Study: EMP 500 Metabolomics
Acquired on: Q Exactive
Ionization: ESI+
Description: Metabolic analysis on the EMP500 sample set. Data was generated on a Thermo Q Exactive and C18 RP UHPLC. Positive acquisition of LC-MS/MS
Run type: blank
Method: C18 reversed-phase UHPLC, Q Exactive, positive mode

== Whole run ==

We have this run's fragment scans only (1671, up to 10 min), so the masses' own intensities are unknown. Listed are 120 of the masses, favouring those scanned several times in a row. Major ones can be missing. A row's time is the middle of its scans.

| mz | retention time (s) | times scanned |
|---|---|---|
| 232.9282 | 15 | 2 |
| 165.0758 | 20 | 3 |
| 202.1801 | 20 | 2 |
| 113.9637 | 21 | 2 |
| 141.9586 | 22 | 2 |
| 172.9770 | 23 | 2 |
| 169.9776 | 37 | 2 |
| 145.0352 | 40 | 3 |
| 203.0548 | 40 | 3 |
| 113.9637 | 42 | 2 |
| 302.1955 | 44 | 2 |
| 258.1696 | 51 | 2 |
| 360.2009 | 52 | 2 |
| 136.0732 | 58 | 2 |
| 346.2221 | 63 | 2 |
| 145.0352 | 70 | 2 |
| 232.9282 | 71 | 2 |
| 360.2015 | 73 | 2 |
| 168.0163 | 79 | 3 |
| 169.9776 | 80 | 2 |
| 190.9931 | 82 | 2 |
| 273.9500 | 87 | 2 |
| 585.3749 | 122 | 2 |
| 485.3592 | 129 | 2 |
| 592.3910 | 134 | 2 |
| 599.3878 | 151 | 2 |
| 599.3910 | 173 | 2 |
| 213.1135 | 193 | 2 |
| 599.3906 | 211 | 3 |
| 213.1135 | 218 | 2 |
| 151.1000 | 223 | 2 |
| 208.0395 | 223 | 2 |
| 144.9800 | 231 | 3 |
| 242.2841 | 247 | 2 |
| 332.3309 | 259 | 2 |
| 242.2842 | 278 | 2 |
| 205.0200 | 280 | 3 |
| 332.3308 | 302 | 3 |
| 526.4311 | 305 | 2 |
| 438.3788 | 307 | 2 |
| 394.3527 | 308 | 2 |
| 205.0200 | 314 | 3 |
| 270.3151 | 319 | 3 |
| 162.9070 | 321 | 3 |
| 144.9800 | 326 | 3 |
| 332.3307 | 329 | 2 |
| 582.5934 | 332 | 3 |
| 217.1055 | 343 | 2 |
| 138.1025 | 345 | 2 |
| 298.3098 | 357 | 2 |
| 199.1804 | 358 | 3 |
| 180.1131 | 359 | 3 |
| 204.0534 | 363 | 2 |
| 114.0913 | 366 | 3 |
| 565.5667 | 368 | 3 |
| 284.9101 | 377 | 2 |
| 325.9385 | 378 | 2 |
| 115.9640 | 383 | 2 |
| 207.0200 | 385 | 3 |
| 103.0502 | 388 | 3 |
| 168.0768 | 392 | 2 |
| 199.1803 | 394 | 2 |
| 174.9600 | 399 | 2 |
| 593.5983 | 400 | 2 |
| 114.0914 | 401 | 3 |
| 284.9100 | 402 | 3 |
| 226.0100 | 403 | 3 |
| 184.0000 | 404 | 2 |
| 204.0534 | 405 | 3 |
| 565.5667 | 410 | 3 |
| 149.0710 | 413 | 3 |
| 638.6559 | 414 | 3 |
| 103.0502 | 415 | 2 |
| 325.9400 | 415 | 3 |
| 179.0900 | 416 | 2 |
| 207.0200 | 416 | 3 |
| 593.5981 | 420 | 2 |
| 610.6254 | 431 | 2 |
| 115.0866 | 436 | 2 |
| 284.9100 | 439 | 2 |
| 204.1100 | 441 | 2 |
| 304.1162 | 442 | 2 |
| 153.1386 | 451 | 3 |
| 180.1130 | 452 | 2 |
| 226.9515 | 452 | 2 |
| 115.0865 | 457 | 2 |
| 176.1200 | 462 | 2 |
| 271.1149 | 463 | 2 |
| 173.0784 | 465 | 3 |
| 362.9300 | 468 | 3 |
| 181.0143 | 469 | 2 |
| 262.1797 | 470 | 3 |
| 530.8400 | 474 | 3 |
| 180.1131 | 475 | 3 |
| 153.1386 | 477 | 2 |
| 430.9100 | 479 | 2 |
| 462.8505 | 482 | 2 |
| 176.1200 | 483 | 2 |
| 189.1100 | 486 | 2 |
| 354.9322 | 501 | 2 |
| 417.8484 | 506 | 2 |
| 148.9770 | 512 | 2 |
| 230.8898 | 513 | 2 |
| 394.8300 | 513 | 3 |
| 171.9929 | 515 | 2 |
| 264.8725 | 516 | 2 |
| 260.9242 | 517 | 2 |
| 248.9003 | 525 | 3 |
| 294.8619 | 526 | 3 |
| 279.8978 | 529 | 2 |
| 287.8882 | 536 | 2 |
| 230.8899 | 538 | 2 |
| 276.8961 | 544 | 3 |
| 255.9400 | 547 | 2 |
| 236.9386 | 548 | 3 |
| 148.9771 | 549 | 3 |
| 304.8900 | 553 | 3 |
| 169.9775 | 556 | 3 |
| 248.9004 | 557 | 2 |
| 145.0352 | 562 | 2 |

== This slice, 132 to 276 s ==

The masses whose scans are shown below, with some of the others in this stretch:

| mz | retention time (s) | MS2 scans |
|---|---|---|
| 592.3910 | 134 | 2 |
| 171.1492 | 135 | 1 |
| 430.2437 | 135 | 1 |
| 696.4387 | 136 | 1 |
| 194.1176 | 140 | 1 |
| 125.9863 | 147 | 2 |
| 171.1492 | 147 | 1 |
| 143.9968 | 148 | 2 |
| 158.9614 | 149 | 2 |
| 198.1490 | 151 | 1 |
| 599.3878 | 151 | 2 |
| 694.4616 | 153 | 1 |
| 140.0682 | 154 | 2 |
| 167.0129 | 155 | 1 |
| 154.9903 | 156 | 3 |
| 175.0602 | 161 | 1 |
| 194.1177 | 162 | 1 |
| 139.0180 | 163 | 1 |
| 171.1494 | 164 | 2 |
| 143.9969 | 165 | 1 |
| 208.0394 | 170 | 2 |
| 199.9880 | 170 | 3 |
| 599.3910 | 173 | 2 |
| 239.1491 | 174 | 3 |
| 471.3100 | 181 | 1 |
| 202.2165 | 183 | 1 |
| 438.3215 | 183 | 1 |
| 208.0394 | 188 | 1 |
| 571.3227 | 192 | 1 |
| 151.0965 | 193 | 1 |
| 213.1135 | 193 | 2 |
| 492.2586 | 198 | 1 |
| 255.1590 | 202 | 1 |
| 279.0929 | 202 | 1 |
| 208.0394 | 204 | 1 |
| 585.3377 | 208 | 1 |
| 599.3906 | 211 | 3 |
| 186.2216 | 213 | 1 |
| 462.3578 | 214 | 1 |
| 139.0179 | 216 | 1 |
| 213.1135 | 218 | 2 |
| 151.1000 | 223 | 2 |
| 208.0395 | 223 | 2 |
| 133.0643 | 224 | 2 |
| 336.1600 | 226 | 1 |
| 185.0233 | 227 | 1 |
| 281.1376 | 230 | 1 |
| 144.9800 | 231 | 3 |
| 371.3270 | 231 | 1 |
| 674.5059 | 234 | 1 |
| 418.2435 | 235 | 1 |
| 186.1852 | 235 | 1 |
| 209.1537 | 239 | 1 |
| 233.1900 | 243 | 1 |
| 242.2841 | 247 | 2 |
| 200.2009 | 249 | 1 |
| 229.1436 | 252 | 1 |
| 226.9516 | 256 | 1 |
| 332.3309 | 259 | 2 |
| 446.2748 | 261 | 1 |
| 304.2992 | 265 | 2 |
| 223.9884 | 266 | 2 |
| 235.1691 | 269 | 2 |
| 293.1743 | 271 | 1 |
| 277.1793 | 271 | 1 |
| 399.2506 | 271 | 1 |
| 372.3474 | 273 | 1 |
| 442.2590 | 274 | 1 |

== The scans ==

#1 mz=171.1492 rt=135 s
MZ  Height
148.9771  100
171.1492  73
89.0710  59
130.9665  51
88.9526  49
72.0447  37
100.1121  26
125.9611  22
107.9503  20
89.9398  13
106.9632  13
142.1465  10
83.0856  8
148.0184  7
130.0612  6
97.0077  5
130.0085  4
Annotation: Likely formula C9H18N2O ([M+H]+, ion C9H19N2O+). Some main peaks are unassigned, so the spectrum may be mixed.

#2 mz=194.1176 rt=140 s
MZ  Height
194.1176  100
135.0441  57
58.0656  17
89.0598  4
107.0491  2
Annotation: Likely formula C11H16NO2 ([M]+, ion C11H16NO2+).
Possible structures for C11H16NO2 [M]+ (probability): (4-carboxyphenyl)methyl-trimethylazanium, C[N+](C)(C)Cc1ccc(C(=O)O)cc1 (57%); (3-carboxyphenyl)methyl-trimethylazanium, C[N+](C)(C)Cc1cccc(C(=O)O)c1 (6%); none of these (37%)
Peak assignments: 194.1176 C11H16NO2+ (precursor); 135.0441 C8H7O2+ loss of C3H9N; 107.0491 C7H7O+ loss of C4H9NO; 58.0656 C3H8N+ loss of C8H8O2

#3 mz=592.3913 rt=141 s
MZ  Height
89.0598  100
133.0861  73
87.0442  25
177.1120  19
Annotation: Likely formula C26H54O13 ([M+NH4]+, ion C26H58NO13+). Likely class: Organooxygen compounds.
Possible structures for C26H54O13 [M+NH4]+ (probability): CCOCCOCCOCCOCCOCCOCCOCCOCCOCCOCCOCCOCCO (43%); OCCOCCOCCOCCOCCOCCCCOCCOCCOCCOCCOCCOCCO (5%); none of these (52%)
Peak assignments: 177.1120 C8H17O4+; 133.0861 C6H13O3+; 89.0598 C4H9O2+; 87.0442 C4H7O2+

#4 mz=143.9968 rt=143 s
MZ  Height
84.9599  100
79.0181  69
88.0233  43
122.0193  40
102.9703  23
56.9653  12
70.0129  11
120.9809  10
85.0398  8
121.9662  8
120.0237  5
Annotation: Fragments with one fitting formula: 79.0181 C5H3O+.

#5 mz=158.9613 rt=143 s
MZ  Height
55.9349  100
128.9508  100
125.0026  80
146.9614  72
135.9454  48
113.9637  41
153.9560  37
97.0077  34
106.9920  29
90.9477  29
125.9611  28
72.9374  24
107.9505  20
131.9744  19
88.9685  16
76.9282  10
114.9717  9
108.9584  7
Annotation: Likely salt cluster ion.

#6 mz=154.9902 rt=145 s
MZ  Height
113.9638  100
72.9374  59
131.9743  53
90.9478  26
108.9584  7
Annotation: Likely inorganic or metal-containing ion.

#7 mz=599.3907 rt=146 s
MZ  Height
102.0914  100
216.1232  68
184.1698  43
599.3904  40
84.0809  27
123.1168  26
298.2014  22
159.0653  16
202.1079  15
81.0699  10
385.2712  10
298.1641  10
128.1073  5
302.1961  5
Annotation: Fragments with one fitting formula: 128.1073 C7H14NO+, 123.1168 C9H15+, 84.0809 C5H10N+, 81.0699 C6H9+. Candidate ion formulas, none certain: C31H55N2O9+ 0.40.

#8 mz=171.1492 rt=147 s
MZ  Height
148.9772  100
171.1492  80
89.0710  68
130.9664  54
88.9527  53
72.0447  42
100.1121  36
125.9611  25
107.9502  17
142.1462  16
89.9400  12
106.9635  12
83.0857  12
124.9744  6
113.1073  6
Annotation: Likely formula C9H18N2O ([M+H]+, ion C9H19N2O+). Some main peaks are unassigned, so the spectrum may be mixed.

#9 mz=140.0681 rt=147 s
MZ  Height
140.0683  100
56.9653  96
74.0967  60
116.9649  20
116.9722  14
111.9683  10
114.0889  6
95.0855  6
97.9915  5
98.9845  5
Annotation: Best ion formula, uncertain: C5H11NNaO2+. The call may need more than this one scan. Some main peaks are unassigned, so the spectrum may be mixed.

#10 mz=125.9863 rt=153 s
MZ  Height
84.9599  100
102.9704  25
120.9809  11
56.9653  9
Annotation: Reads as calcium adduct ion (CaC3H4NO2+).

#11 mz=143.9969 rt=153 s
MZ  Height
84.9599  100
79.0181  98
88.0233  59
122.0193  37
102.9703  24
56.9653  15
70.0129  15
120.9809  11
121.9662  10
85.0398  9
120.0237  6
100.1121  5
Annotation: Fragments with one fitting formula: 79.0181 C5H3O+.

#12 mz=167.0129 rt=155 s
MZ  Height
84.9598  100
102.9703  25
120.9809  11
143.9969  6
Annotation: Likely inorganic or metal-containing ion.

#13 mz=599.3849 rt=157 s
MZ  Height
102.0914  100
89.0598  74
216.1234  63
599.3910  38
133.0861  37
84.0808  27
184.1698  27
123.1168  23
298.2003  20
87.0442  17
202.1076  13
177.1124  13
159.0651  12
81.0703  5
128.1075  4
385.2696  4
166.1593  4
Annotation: Fragments with one fitting formula: 133.0861 C6H13O3+, 123.1168 C9H15+, 102.0914 C5H12NO+, 89.0598 C4H9O2+, 87.0442 C4H7O2+, 84.0808 C5H10N+.

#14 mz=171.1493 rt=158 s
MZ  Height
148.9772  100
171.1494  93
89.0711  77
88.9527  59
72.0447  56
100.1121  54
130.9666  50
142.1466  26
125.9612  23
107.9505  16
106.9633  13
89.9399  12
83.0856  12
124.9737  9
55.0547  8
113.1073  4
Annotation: Likely formula C9H18N2O ([M+H]+, ion C9H19N2O+).

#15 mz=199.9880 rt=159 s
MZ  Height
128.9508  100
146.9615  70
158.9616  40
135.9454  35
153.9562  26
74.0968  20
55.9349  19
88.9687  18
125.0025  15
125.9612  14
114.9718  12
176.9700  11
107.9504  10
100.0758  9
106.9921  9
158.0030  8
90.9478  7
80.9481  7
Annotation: Likely inorganic or metal-containing ion.

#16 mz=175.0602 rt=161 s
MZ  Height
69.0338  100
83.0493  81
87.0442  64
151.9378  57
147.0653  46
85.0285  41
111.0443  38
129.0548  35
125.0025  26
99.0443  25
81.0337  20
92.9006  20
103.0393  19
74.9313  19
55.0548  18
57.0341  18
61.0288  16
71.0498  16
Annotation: Likely formula C7H10O5 ([M+H]+, ion C7H11O5+).
Possible structures (probability): O=COC1COC2C(O)COC12 as [M+H]+ (41%); [2-(3,4-dihydroxyoxolan-2-yl)-2-hydroxyethyl] formate, O=COCC(O)C1OCC(O)C1O as [M+H-H2O]+ (6%); 3,5,10,11-tetraoxatricyclo[6.2.1.02,6]undecan-7-ol, OC1C2COC(O2)C2OCOC12 as [M+H]+ (6%); none of these (47%)
Peak assignments: 147.0653 C6H11O4+ loss of CO; 129.0548 C6H9O3+ loss of CH2O2; 111.0443 C6H7O2+ loss of CH2O2 + H2O; 103.0393 C4H7O3+ loss of C3H4O2; 99.0443 C5H7O2+ loss of C2H4O3; 87.0442 C4H7O2+ loss of C3H4O3; 85.0285 C4H5O2+ loss of C3H6O3; 83.0493 C5H7O+ loss of C2H4O4; 81.0337 C5H5O+ loss of C2H6O4; 71.0498 C4H7O+ loss of C3H4O4; 69.0338 C4H5O+ loss of C3H6O4; 61.0288 C2H5O2+ loss of C5H6O3; 57.0341 C3H5O+ loss of C4H6O4; 55.0548 C4H7+ loss of C3H4O5

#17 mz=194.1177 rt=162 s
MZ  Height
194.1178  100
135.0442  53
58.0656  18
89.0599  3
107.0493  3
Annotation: Likely formula C11H16NO2 ([M]+, ion C11H16NO2+).
Possible structures for C11H16NO2 [M]+ (probability): (4-carboxyphenyl)methyl-trimethylazanium, C[N+](C)(C)Cc1ccc(C(=O)O)cc1 (57%); (3-carboxyphenyl)methyl-trimethylazanium, C[N+](C)(C)Cc1cccc(C(=O)O)c1 (6%); none of these (37%)
Peak assignments: 194.1178 C11H16NO2+ (precursor); 135.0442 C8H7O2+ loss of C3H9N; 107.0493 C7H7O+ loss of C4H9NO; 58.0656 C3H8N+ loss of C8H8O2

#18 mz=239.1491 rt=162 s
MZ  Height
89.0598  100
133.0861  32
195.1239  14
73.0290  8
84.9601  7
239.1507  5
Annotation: Likely pentaethylene glycol, OCCOCCOCCOCCOCCO (C10H22O6, [M+H]+). Likely class: Organooxygen compounds.
Possible structures for C10H22O6 [M+H]+ (probability): pentaethylene glycol, OCCOCCOCCOCCOCCO (86%); none of these (14%)
Peak assignments: 239.1507 C10H23O6+ (precursor); 195.1239 C8H19O5+ loss of C2H4O; 133.0861 C6H13O3+ from *CCOCCOCCO; 89.0598 C4H9O2+ from *CCOCCO; 73.0290 C3H5O2+

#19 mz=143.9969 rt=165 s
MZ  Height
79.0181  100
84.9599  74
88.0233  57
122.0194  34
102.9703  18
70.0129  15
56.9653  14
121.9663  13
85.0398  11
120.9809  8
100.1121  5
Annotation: Fragments with one fitting formula: 79.0181 C5H3O+.

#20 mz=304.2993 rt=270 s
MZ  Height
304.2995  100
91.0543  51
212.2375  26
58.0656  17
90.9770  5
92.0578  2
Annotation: [M]+ of C21H38N; a weak lead is Benzododecinium, CCCCCCCCCCCC[N+](C)(C)Cc1ccccc1 or something close to it. Likely class: Benzene and substituted derivatives.
Peak assignments: 304.2995 C21H38N+ (precursor); 212.2375 C14H30N+ loss of C7H8; 91.0543 C7H7+; 58.0656 C3H8N+

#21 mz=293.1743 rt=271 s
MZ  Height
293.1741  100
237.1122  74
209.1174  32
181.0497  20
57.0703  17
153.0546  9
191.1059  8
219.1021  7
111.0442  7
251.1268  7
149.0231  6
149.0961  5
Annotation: Likely formula C17H24O4 ([M+H]+, ion C17H25O4+).
Peak assignments: 293.1741 C17H25O4+ (precursor); 251.1268 C14H19O4+ loss of C3H6; 237.1122 C13H17O4+ loss of C4H8; 219.1021 C13H15O3+ loss of C4H10O; 209.1174 C12H17O3+ loss of C5H8O; 191.1059 C12H15O2+ loss of C5H10O2; 181.0497 C9H9O4+ loss of C8H16; 153.0546 C8H9O3+ loss of C9H16O; 149.0961 C10H13O+ loss of C7H12O3; 149.0231 C8H5O3+ loss of C9H20O; 111.0442 C6H7O2+ loss of C11H18O2; 57.0703 C4H9+

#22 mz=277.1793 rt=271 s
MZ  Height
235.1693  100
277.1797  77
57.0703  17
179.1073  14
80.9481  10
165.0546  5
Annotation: [M+H]+ of C17H24O3; a weak lead is (2,6-ditert-butyl-4-formylphenyl) acetate, CC(=O)Oc1c(C(C)(C)C)cc(C=O)cc1C(C)(C)C or something close to it.
Possible structures for C17H24O3 [M+H]+ (probability): (2,6-ditert-butyl-4-formylphenyl) acetate, CC(=O)Oc1c(C(C)(C)C)cc(C=O)cc1C(C)(C)C (26%); (2,4-ditert-butyl-6-formylphenyl) acetate, CC(=O)Oc1c(C=O)cc(C(C)(C)C)cc1C(C)(C)C (5%); (3,6-ditert-butyl-2-formylphenyl) acetate, CC(=O)Oc1c(C(C)(C)C)ccc(C(C)(C)C)c1C=O (3%); CC(=O)OC=C1C=C(C(C)(C)C)C(=O)C(C(C)(C)C)=C1 (3%); none of these (63%)
Peak assignments: 277.1797 C17H25O3+ (precursor); 235.1693 C15H23O2+ loss of C2H2O; 179.1073 C11H15O2+ loss of C6H10O; 165.0546 C9H9O3+ loss of C8H16; 57.0703 C4H9+

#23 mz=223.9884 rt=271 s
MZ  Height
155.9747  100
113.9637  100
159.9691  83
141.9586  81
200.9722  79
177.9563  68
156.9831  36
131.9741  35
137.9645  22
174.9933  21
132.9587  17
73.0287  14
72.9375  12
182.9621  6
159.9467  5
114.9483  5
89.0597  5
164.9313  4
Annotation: Likely inorganic or metal-containing ion.

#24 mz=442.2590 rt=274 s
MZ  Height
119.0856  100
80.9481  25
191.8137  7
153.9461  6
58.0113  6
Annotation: Best ion formula, uncertain: C26H36NO5+. Another ion of the same compound would help confirm this.
Peak assignments: 119.0856 C9H11+

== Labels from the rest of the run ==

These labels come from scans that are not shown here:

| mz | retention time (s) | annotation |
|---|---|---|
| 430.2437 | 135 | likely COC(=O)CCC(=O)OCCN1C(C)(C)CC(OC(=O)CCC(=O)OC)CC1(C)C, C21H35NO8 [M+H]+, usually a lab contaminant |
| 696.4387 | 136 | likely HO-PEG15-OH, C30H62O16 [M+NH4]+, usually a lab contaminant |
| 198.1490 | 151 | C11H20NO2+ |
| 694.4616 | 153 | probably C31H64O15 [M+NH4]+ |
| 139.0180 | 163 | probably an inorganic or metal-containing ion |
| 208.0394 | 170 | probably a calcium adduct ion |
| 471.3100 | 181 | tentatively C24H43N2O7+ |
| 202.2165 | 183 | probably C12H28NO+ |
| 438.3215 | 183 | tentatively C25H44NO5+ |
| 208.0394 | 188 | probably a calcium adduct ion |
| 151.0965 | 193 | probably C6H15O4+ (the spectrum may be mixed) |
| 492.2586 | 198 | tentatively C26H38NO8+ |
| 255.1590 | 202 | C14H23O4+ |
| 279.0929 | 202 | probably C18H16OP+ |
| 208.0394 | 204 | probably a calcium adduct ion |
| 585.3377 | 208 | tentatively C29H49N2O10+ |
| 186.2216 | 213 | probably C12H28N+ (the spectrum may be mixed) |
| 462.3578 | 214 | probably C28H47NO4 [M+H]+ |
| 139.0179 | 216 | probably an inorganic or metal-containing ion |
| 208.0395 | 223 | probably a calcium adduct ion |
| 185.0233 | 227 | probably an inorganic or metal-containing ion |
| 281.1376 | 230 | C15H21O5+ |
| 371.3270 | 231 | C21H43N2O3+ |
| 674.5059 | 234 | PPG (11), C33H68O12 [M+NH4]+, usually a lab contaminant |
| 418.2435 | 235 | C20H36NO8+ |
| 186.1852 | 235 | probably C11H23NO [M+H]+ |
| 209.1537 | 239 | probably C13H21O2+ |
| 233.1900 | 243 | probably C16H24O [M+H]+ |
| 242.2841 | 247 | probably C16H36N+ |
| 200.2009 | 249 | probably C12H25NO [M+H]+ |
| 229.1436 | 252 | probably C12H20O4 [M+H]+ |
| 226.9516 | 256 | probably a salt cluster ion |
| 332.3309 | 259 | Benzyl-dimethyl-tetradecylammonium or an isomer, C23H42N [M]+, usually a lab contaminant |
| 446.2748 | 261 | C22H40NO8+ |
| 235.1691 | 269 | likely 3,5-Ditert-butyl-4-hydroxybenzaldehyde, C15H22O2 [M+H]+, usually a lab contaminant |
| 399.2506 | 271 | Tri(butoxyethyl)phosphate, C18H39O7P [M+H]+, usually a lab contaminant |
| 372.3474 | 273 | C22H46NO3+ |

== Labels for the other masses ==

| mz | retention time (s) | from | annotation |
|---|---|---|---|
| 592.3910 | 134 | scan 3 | probably C26H54O13 [M+NH4]+, in a PEG-type series, so probably a contaminant |
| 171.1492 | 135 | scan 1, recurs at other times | probably C9H18N2O [M+H]+ (the spectrum may be mixed) (perhaps background, or a peak's tail) |
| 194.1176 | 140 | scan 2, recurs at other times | probably C11H16NO2 [M]+ (perhaps background, or a peak's tail) |
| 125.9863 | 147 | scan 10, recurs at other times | probably a calcium adduct ion (perhaps background, or a peak's tail) |
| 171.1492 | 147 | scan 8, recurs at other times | probably C9H18N2O [M+H]+ (the spectrum may be mixed) (perhaps background, or a peak's tail) |
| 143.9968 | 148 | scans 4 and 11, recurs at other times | not assigned (perhaps background, or a peak's tail) |
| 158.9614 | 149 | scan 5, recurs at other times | probably a salt cluster ion (perhaps background, or a peak's tail) |
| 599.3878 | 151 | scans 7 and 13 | not assigned |
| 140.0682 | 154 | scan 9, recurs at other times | tentatively C5H11NNaO2+ (the spectrum may be mixed) (perhaps background, or a peak's tail) |
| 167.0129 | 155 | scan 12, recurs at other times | probably an inorganic or metal-containing ion (perhaps background, or a peak's tail) |
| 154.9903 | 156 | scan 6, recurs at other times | probably an inorganic or metal-containing ion (perhaps background, or a peak's tail) |
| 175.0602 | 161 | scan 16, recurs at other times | probably C7H10O5 [M+H]+ (perhaps background, or a peak's tail) |
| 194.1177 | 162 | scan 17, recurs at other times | probably C11H16NO2 [M]+ (perhaps background, or a peak's tail) |
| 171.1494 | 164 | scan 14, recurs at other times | probably C9H18N2O [M+H]+ (perhaps background, or a peak's tail) |
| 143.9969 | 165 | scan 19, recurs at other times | not assigned (perhaps background, or a peak's tail) |
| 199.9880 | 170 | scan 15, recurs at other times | probably an inorganic or metal-containing ion (perhaps background, or a peak's tail) |
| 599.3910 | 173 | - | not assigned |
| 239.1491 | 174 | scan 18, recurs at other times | likely pentaethylene glycol, C10H22O6 [M+H]+, usually a lab contaminant (perhaps background, or a peak's tail) |
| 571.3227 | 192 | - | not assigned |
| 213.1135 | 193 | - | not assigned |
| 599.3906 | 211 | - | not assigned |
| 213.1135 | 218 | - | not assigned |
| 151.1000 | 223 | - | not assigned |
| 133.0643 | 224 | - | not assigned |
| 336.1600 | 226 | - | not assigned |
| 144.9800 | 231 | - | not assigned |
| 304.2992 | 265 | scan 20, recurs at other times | tentatively Benzododecinium or an isomer, C21H38N [M]+, usually a lab contaminant (perhaps background, or a peak's tail) |
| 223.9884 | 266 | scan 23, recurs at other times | probably an inorganic or metal-containing ion (perhaps background, or a peak's tail) |
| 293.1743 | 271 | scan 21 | probably C17H24O4 [M+H]+ |
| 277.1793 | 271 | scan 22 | tentatively (2,6-ditert-butyl-4-formylphenyl) acetate or an isomer, C17H24O3 [M+H]+, usually a lab contaminant |
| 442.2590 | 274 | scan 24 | tentatively C26H36NO5+ |